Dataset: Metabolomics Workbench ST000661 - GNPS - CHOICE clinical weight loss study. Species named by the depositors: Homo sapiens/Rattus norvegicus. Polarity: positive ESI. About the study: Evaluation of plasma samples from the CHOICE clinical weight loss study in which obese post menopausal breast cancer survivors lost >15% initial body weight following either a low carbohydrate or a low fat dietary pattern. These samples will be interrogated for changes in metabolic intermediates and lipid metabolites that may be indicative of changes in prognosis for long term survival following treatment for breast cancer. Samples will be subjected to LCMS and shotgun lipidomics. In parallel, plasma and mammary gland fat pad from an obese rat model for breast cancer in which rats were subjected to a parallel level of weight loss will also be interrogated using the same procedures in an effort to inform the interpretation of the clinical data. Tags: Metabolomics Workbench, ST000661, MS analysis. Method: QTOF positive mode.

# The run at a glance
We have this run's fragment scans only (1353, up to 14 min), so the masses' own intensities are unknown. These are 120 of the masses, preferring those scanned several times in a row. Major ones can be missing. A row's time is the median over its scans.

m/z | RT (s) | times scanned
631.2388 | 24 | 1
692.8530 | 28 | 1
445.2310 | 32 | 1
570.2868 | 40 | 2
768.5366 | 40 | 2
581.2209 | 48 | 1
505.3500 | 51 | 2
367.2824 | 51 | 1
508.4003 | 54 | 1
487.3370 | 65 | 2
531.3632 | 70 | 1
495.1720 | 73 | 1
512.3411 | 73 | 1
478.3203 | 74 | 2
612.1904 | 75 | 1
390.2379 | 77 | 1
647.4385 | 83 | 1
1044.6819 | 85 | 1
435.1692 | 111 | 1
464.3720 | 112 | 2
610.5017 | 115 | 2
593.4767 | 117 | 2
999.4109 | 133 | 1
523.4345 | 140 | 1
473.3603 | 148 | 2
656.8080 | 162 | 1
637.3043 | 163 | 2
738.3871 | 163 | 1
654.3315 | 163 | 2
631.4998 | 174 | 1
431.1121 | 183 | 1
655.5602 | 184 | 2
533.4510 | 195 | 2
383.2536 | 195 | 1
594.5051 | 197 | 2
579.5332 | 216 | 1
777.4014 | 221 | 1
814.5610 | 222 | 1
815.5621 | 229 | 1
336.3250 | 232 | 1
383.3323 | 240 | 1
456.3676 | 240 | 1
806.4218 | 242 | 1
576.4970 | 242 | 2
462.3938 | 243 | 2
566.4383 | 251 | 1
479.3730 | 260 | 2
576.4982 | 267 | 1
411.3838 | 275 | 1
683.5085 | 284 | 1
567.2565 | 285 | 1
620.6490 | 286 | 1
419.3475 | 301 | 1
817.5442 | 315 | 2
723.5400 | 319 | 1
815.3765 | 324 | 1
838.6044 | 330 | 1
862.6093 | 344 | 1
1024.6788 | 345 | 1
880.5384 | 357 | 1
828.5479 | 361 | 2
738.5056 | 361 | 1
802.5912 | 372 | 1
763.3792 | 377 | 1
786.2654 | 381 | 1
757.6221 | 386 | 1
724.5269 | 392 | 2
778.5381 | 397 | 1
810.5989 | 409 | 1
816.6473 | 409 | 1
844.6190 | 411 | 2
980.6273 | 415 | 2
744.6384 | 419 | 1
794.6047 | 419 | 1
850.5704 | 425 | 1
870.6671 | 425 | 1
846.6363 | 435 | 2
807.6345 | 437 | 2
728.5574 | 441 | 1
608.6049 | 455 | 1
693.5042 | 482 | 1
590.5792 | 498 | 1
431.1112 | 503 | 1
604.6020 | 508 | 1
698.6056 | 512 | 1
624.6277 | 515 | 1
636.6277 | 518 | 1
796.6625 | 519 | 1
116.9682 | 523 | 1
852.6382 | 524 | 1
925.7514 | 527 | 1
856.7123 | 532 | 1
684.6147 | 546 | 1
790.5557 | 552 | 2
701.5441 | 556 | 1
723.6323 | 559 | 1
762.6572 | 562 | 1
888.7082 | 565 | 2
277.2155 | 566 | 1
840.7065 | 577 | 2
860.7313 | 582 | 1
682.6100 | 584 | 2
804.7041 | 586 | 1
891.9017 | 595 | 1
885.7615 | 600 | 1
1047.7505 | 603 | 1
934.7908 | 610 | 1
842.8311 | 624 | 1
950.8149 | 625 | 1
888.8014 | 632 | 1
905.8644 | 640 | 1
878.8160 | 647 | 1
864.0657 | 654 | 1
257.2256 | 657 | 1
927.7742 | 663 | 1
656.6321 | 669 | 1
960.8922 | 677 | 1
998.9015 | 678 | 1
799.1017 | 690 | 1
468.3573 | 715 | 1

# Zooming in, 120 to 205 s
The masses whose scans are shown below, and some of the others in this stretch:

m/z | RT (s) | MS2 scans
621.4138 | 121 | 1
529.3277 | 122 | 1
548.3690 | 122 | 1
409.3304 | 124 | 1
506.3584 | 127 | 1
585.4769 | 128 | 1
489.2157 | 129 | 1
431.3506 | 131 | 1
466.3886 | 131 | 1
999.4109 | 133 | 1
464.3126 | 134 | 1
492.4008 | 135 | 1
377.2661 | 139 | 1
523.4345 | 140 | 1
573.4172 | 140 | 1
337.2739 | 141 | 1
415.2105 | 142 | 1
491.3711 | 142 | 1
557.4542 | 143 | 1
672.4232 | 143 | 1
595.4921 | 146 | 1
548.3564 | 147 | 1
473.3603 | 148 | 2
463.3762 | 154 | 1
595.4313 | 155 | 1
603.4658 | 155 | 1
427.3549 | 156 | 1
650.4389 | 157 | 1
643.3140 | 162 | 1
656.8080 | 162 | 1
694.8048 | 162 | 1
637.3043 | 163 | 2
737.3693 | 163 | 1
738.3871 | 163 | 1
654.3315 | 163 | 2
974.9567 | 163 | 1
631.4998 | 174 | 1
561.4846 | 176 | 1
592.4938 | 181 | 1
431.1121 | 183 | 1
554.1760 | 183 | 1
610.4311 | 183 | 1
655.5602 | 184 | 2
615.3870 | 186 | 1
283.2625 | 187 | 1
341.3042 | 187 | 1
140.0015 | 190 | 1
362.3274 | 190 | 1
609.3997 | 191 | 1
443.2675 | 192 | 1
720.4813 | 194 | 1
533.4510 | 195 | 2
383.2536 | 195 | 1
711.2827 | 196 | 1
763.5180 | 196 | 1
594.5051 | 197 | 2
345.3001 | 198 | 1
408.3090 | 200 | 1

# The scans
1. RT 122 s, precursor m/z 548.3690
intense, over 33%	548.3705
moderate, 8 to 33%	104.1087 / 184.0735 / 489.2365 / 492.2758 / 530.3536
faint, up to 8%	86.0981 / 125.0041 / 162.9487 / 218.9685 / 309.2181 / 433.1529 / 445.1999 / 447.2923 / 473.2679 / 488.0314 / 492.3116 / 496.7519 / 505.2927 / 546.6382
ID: Composition C28H55NO7P+; not identified further. A better scan would help confirm this.

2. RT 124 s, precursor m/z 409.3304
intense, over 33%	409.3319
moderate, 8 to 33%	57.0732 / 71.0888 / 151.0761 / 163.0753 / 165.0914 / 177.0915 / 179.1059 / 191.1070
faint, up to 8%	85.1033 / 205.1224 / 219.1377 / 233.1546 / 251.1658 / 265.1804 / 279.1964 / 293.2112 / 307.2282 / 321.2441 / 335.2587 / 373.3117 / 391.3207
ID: Tentative composition C25H45O4+. A better scan would help confirm this. (p = 0.76).
Fragment ions: m/z 409.3319 C25H45O4+ precursor; m/z 391.3207 C25H43O3+ loss of H2O; m/z 373.3117 C25H41O2+ loss of 2 H2O; m/z 335.2587 C21H35O3+ loss of C4H10O; m/z 321.2441 C20H33O3+ loss of C5H12O; m/z 307.2282 C19H31O3+; m/z 293.2112 C18H29O3+; m/z 279.1964 C17H27O3+; m/z 265.1804 C16H25O3+; m/z 219.1377 C14H19O2+; m/z 205.1224 C13H17O2+; m/z 191.1070 C12H15O2+; m/z 177.0915 C11H13O2+; m/z 165.0914 C10H13O2+; m/z 163.0753 C10H11O2+; m/z 151.0761 C9H11O2+

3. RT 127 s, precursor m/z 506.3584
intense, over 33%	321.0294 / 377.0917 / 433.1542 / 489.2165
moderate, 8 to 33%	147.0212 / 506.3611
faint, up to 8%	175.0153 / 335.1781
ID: Tentative composition C26H53NO6P+. Some main peaks are unassigned, so the spectrum may be mixed.

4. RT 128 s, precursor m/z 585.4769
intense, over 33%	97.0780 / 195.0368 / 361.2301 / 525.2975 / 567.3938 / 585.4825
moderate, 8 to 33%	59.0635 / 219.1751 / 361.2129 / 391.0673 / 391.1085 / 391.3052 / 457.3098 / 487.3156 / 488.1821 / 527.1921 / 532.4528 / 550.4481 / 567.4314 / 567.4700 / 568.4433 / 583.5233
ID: Losses from the precursor: H2O to 567.4700.

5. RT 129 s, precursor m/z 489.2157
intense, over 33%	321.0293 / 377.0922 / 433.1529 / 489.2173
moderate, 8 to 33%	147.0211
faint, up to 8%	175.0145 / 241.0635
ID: Tentative composition C23H39O7P2+. Another ion of the same compound would help confirm this. (p = 0.68).
Fragment ions: m/z 489.2173 C23H39O7P2+ precursor; m/z 433.1529 C19H31O7P2+ loss of C4H8; m/z 377.0922 C15H23O7P2+; m/z 321.0293 C11H15O7P2+; m/z 241.0635 C11H14O4P+; m/z 147.0211 C5H8O3P+

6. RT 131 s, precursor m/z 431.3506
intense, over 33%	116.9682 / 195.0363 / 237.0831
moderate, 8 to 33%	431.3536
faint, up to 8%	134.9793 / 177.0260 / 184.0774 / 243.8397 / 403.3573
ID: Tentative composition C28H47O3+. A better scan would help confirm this. Some main peaks are unassigned, so the spectrum may be mixed.

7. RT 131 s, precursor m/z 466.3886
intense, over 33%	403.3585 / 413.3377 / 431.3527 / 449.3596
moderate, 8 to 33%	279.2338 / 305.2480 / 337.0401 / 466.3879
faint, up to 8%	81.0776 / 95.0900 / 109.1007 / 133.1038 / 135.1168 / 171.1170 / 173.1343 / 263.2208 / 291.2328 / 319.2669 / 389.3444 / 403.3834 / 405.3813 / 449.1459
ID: Tentative composition C28H52NO4+. Another ion of the same compound would help confirm this. (p = 0.59).
Fragment ions: m/z 466.3879 C28H52NO4+ precursor; m/z 431.3527 C28H47O3+ loss of H2O + NH3; m/z 403.3585 C27H47O2+ loss of CH5NO2; m/z 305.2480 C20H33O2+; m/z 263.2208 C14H31O4+; m/z 171.1170 C13H15+; m/z 109.1007 C8H13+

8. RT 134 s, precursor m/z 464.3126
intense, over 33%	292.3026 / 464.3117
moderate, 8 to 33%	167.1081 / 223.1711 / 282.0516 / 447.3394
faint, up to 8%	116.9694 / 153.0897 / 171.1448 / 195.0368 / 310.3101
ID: Composition C23H47NO6P+; not identified further. A better scan would help confirm this.

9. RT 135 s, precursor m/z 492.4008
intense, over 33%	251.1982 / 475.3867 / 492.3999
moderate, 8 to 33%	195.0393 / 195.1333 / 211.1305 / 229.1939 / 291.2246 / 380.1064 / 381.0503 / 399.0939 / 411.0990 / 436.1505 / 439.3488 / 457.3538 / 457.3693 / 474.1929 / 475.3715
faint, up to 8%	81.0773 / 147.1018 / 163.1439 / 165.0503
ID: Fragments with one fitting formula: 163.1439 C7H19N2O2+, 147.1018 C7H15O3+.

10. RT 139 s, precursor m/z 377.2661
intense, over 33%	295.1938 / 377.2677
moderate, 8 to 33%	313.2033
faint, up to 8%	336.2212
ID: Composition C21H38NaO4+; not identified further. Another ion of the same compound would help confirm this. Some main peaks are unassigned, so the spectrum may be mixed.

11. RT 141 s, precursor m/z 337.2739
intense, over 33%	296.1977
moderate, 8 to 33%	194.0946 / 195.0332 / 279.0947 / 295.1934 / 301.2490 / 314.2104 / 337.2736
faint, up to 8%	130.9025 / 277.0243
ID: Tentative composition C21H37O3+. May be an in-source fragment. Some main peaks are unassigned, so the spectrum may be mixed.

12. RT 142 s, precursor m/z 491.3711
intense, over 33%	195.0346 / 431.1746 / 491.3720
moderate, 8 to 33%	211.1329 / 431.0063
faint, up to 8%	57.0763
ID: Tentative composition C30H51O5+.

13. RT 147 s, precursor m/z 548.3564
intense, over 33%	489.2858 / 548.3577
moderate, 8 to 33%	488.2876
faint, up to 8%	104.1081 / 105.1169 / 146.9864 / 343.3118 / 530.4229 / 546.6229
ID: Tentative composition C26H54NNaO7P+. What was isolated is the M+2 isotope of that ion.

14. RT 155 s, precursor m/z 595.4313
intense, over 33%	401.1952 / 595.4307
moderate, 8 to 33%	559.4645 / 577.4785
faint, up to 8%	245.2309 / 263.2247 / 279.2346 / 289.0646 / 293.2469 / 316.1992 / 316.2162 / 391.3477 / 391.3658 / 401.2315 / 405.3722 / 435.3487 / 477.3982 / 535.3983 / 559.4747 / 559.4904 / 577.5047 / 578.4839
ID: Tentative composition C36H60NaO5+. Another ion of the same compound would help confirm this.

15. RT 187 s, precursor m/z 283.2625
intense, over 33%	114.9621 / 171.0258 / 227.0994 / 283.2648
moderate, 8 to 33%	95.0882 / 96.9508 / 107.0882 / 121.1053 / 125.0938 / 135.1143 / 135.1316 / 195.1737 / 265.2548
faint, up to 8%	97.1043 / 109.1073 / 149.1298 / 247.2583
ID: Tentative composition C18H35O2+. Some main peaks are unassigned, so the spectrum may be mixed.

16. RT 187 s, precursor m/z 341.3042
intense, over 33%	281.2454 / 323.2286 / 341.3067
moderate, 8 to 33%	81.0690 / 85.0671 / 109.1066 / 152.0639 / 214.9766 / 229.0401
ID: Tentative composition C21H41O3+. A better scan would help confirm this.

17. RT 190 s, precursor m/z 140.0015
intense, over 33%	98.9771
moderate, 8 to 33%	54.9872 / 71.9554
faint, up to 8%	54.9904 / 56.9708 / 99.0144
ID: Likely inorganic or metal-containing ion. (p = 0.80)

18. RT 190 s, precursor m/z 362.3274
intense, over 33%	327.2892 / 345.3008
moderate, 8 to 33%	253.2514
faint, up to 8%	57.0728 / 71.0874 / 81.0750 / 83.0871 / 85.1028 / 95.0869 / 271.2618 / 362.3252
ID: Tentative composition C20H44NO4+. Another ion of the same compound would help confirm this. (p = 0.72).
Fragment ions: m/z 362.3252 C20H44NO4+ precursor; m/z 345.3008 C20H41O4+ loss of NH3; m/z 327.2892 C20H39O3+ loss of H2O + NH3

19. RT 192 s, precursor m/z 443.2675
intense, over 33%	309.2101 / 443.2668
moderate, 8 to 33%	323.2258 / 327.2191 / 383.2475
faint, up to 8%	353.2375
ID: Formula candidates: C21H39N4O4S+ 0.43. Losses from the precursor: C2H4O2 to 383.2475.

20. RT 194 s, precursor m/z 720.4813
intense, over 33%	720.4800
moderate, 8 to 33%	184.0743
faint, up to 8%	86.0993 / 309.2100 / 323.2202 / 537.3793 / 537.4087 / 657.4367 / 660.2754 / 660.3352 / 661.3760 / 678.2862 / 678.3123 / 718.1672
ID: Likely formula C37H70NO10P ([M+H]+, ion C37H71NO10P+). (p = 0.73). Class: Glycerophospholipids. A better scan would help confirm this.
Fragment ions: m/z 720.4800 C37H71NO10P+ precursor; m/z 657.4367 C35H64NO8P+•; m/z 537.4087 C32H58O4P+; m/z 537.3793 C31H53O7+; m/z 309.2100 C21H27NO+•; m/z 184.0743 C5H15NO4P+

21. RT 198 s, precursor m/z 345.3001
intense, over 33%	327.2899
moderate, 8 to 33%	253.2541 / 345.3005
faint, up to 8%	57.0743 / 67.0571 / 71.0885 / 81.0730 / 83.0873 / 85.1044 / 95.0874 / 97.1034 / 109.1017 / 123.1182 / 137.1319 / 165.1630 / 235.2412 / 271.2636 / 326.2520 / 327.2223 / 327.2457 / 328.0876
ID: A weak lead: MG 17:0, C20H40O4, [M+H]+. A better scan would help confirm this. (p = 0.60).
Fragment ions: m/z 345.3005 C20H41O4+ precursor; m/z 327.2899 C20H39O3+ loss of H2O; m/z 271.2636 C17H35O2+ loss of C3H6O2; m/z 253.2541 C17H33O+ loss of C3H8O3; m/z 235.2412 C17H31+

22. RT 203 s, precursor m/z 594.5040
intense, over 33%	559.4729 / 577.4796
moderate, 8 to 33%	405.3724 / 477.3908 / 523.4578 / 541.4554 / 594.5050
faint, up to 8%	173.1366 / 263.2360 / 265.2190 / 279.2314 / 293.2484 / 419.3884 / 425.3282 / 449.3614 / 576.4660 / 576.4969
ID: Likely formula C36H64O5 ([M+NH4]+, ion C36H68NO5+). (p = 0.86).
Fragment ions: m/z 594.5050 C36H68NO5+ precursor; m/z 559.4729 C36H63O4+ loss of H2O + NH3; m/z 405.3724 C27H49O2+; m/z 279.2314 C18H31O2+

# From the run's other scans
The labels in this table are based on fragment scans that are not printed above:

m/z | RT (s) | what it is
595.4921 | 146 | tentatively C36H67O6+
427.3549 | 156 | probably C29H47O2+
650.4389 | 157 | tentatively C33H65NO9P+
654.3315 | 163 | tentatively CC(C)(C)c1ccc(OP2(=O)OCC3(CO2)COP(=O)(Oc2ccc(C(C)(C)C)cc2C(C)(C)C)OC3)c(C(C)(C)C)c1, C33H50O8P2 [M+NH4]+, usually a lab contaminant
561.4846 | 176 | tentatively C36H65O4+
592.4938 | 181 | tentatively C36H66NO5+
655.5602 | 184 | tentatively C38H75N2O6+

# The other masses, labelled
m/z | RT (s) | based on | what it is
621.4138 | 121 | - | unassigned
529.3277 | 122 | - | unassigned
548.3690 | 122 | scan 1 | probably C28H55NO7P+
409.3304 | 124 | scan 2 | tentatively C25H45O4+
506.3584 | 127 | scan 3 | tentatively C26H53NO6P+ (the spectrum may be mixed)
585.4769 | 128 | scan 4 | unassigned
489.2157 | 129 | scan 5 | tentatively C23H39O7P2+
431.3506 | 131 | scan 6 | tentatively C28H47O3+ (the spectrum may be mixed)
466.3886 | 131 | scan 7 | tentatively C28H52NO4+
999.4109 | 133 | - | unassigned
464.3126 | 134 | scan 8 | probably C23H47NO6P+
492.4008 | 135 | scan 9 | unassigned
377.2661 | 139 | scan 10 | probably C21H38NaO4+ (the spectrum may be mixed)
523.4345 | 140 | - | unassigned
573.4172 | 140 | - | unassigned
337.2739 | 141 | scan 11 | tentatively C21H37O3+ (the spectrum may be mixed)
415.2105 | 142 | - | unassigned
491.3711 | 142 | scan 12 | tentatively C30H51O5+
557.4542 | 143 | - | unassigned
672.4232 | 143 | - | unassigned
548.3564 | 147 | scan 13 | perhaps an isotope peak of C26H54NNaO7P+
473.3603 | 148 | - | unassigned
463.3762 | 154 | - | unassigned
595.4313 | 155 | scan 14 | tentatively C36H60NaO5+
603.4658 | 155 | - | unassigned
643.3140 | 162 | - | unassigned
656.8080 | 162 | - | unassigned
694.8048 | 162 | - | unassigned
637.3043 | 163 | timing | probably [M+H]+ of the molecule that gives 654.3315 (C33H50O8P2), usually a lab contaminant
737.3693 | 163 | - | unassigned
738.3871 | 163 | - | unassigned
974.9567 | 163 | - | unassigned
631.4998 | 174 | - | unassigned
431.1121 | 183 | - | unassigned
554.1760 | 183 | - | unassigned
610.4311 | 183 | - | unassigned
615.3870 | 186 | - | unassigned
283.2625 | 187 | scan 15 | tentatively C18H35O2+ (the spectrum may be mixed)
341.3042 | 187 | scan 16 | tentatively C21H41O3+
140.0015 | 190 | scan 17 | probably an inorganic or metal-containing ion
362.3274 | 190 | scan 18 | tentatively C20H44NO4+
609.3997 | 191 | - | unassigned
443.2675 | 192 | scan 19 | unassigned
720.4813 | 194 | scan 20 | probably C37H70NO10P [M+H]+
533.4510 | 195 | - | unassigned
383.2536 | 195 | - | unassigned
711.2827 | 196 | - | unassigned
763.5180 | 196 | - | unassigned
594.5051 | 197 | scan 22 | probably C36H64O5 [M+NH4]+
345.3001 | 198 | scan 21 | tentatively MG 17:0, C20H40O4 [M+H]+
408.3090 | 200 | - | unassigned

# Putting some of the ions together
- At 163 s, 2 masses probably come from one molecule, tentatively CC(C)(C)c1ccc(OP2(=O)OCC3(CO2)COP(=O)(Oc2ccc(C(C)(C)C)cc2C(C)(C)C)OC3)c(C(C)(C)C)c1 (C33H50O8P2), usually a lab contaminant: 654.3315 [M+NH4]+ and 637.3043 [M+H]+.